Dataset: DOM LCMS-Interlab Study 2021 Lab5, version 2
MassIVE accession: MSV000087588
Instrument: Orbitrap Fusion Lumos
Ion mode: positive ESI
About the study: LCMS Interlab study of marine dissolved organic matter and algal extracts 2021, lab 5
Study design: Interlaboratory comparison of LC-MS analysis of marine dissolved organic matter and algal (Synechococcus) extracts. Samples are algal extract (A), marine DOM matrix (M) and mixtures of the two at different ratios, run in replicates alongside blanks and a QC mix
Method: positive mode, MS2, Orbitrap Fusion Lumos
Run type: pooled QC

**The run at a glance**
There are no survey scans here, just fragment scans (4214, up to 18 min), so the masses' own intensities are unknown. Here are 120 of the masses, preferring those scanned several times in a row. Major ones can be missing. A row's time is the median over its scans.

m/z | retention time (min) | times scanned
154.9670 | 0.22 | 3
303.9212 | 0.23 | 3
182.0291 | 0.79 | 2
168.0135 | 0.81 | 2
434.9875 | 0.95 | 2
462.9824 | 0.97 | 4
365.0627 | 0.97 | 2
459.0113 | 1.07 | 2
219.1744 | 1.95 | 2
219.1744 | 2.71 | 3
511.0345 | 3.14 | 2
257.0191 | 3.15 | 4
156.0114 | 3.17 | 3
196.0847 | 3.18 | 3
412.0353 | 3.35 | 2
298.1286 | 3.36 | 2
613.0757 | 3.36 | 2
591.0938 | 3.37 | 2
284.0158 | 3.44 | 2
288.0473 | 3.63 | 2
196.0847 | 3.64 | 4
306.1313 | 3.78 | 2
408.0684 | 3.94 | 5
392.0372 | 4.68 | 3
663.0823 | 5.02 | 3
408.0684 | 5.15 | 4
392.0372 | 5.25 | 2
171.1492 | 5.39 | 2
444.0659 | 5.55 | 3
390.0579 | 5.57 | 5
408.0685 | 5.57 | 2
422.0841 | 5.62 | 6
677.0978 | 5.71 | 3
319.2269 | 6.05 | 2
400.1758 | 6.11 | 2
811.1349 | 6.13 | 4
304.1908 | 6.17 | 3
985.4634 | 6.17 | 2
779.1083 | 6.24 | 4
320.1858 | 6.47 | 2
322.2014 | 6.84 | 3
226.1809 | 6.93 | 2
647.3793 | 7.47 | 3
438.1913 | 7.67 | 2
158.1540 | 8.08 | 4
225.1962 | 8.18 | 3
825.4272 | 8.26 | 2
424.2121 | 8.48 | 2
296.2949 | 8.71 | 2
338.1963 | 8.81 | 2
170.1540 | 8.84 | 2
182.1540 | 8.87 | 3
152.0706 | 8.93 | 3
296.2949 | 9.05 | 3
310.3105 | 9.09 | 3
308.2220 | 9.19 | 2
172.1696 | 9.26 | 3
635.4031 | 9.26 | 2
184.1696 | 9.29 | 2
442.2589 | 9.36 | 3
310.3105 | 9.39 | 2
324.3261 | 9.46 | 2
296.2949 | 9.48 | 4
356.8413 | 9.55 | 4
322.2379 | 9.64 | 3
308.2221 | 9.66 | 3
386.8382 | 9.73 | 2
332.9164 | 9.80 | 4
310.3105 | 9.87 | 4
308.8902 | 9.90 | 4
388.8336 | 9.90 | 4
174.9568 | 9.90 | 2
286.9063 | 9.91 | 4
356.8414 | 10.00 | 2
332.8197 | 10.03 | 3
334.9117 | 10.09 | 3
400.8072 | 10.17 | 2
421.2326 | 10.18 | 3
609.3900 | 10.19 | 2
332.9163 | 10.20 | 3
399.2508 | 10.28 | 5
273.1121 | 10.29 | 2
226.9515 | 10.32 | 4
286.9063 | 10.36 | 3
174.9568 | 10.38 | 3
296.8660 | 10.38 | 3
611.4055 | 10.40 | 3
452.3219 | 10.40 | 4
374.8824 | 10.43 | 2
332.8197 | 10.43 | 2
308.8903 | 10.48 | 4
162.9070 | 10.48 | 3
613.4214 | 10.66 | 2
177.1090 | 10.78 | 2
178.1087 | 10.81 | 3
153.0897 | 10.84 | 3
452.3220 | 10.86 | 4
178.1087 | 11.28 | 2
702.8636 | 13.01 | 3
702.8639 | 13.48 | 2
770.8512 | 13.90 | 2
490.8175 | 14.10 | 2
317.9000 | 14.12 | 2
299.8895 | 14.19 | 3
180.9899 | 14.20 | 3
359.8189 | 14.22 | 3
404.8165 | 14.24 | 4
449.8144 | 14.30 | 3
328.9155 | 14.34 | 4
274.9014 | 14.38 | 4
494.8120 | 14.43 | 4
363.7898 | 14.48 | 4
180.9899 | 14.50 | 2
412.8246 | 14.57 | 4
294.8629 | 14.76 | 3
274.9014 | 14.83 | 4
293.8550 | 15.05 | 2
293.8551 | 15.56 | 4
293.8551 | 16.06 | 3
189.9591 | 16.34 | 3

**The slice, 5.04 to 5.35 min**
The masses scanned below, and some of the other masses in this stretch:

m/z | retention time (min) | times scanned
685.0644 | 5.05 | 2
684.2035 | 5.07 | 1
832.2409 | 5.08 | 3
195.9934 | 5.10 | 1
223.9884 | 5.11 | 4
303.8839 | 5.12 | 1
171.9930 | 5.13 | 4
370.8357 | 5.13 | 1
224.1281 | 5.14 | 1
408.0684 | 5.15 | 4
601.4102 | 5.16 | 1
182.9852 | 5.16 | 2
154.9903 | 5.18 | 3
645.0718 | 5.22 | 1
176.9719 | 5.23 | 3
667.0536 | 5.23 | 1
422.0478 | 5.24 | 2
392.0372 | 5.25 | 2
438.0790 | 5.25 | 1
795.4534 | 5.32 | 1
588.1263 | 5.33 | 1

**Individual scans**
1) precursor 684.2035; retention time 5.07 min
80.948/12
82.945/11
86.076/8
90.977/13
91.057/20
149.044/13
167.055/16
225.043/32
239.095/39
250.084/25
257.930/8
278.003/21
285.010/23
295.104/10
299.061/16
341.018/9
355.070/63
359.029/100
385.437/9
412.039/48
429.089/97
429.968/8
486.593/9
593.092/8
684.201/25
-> Likely siloxane background ion.

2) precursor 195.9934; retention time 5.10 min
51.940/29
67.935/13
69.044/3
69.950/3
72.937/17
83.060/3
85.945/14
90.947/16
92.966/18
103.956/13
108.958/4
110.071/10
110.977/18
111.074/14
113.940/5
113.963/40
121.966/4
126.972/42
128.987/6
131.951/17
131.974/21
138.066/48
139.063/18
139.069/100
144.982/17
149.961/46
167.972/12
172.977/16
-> Likely inorganic or metal-containing ion.

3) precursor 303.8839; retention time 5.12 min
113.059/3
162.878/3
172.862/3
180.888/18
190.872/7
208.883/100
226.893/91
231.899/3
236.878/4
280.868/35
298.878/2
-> Likely inorganic or metal-containing ion.

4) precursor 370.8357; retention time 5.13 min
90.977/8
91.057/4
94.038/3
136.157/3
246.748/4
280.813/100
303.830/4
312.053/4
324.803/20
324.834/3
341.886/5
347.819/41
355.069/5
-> Likely inorganic or metal-containing ion.

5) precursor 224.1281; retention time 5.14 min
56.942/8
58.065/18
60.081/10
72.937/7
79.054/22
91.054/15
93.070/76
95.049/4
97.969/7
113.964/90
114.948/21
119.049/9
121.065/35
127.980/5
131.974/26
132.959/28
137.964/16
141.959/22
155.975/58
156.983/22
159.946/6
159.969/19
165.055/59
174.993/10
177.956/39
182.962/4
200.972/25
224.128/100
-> Best ion formula, uncertain: C12H18NO3+. Much of the strong signal is not assigned to this ion.

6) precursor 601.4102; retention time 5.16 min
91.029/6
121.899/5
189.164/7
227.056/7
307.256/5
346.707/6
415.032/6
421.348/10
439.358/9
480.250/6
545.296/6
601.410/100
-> Best ion formula, uncertain: C36H57O7+. A better scan would help confirm this.

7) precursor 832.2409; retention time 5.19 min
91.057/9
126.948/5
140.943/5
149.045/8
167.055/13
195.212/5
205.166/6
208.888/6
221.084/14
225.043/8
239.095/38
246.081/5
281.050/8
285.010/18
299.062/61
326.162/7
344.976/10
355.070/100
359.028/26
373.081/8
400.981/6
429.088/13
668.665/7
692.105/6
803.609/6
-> Likely siloxane background ion.

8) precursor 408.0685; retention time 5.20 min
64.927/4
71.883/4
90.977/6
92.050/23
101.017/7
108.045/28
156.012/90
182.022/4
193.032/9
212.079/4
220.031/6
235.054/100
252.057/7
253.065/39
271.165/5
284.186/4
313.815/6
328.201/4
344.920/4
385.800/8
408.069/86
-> Best ion formula, uncertain: C17H18N3O5S2+.
Peak formulas, by exact mass:
  92.050 = C6H6N+
  101.017 = C3H5N2S+
  108.045 = C6H6NO+
  156.012 = C6H6NO2S+
  193.032 = C10H9O2S+
  235.054 = C11H11N2O2S+
  408.069 = precursor

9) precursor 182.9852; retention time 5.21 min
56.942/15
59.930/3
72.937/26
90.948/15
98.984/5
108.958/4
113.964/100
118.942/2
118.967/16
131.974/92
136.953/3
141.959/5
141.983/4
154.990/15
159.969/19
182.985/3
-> Likely inorganic or metal-containing ion.

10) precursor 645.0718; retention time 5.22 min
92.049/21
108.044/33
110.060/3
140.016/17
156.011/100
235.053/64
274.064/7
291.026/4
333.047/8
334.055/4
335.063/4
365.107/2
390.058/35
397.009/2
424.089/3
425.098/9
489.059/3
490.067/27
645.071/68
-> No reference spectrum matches. Formula: undetermined. Small ions: 108.044 C6H6NO+, 92.049 C6H6N+.

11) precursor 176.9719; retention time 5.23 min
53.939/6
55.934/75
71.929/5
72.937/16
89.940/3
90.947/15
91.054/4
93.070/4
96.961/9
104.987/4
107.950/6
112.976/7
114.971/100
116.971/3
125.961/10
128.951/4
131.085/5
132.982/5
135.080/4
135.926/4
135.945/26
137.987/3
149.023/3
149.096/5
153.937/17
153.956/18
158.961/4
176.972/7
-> Likely inorganic or metal-containing ion.

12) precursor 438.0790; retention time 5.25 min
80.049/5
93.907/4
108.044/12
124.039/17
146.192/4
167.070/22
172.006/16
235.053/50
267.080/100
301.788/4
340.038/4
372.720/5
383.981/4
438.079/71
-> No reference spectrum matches. Tentative formulas, best first: C18H20N3O6S2+ 0.70; C26H16NO4S+ 0.12. Top candidate: [M+H]+ of C18H19N3O6S2. Assuming C18H20N3O6S2+: fragments: 267.080 C12H15N2O3S+, 235.053 C11H11N2O2S+, 172.006 C6H6NO3S+, 167.070 C9H11O3+, 124.039 C6H6NO2+, 108.044 C6H6NO+, 80.049 C5H6N+.

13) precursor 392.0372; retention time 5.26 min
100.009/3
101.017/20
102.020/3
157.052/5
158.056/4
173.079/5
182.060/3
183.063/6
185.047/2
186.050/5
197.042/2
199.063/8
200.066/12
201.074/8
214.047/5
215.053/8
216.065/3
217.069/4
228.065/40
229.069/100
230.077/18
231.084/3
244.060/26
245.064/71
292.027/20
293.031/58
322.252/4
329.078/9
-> Likely formula C16H13N3O5S2 ([M+H]+, ion C16H14N3O5S2+).

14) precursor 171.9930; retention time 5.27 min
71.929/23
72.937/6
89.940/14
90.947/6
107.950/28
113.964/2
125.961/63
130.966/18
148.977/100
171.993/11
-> Likely inorganic or metal-containing ion.

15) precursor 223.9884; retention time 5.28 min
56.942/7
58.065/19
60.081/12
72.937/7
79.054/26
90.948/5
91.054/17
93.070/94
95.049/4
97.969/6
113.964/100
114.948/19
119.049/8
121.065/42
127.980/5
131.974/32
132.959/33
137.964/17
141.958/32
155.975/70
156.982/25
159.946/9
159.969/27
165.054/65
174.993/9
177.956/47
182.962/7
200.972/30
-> Likely inorganic or metal-containing ion.

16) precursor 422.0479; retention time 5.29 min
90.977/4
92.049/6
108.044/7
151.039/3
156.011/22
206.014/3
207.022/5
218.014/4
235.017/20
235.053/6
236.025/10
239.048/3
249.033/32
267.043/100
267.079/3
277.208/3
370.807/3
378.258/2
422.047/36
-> Best ion formula, uncertain: C17H16N3O6S2+.
Peak formulas, by exact mass:
  92.049 = C6H6N+
  108.044 = C6H6NO+
  156.011 = C6H6NO2S+
  235.017 = C10H7N2O3S+
  235.053 = C11H11N2O2S+
  249.033 = C11H9N2O3S+
  267.043 = C11H11N2O4S+
  422.047 = precursor

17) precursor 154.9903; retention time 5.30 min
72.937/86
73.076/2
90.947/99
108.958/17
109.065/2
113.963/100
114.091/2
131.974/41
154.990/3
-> Likely inorganic or metal-containing ion.

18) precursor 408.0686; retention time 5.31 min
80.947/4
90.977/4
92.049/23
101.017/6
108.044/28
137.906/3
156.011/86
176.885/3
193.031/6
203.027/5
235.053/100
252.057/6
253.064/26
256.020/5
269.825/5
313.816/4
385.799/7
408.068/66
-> Best ion formula, uncertain: C17H18N3O5S2+. Likely class: Benzene and substituted derivatives.
Peak formulas, by exact mass:
  92.049 = C6H6N+
  101.017 = C3H5N2S+
  108.044 = C6H6NO+
  156.011 = C6H6NO2S+
  193.031 = C10H9O2S+
  203.027 = C10H7N2OS+
  235.053 = C11H11N2O2S+
  253.064 = C11H13N2O3S+
  256.020 = C9H10N3O2S2+
  408.068 = precursor

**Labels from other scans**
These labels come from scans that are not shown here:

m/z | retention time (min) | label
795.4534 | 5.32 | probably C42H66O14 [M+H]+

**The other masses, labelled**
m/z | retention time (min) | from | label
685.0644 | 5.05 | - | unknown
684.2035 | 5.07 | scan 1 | probably a siloxane background ion
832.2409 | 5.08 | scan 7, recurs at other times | probably a siloxane background ion (perhaps background, or a peak's tail)
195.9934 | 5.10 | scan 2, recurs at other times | probably an inorganic or metal-containing ion (perhaps background, or a peak's tail)
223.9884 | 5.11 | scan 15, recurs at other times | probably an inorganic or metal-containing ion (perhaps background, or a peak's tail)
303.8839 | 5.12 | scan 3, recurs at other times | probably an inorganic or metal-containing ion (perhaps background, or a peak's tail)
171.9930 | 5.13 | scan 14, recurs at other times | probably an inorganic or metal-containing ion (perhaps background, or a peak's tail)
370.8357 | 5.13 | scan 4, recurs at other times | probably an inorganic or metal-containing ion (perhaps background, or a peak's tail)
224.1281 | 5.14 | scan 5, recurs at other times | tentatively C12H18NO3+ (the spectrum may be mixed) (perhaps background, or a peak's tail)
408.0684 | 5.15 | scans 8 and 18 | tentatively C17H18N3O5S2+
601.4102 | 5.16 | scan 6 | tentatively C36H57O7+
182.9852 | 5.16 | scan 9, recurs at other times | probably an inorganic or metal-containing ion (perhaps background, or a peak's tail)
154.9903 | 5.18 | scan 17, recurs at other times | probably an inorganic or metal-containing ion (perhaps background, or a peak's tail)
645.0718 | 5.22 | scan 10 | unknown
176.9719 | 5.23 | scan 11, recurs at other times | probably an inorganic or metal-containing ion (perhaps background, or a peak's tail)
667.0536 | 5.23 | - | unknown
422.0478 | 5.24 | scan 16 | tentatively C17H16N3O6S2+
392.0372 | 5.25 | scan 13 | probably C16H13N3O5S2 [M+H]+
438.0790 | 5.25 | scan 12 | unknown
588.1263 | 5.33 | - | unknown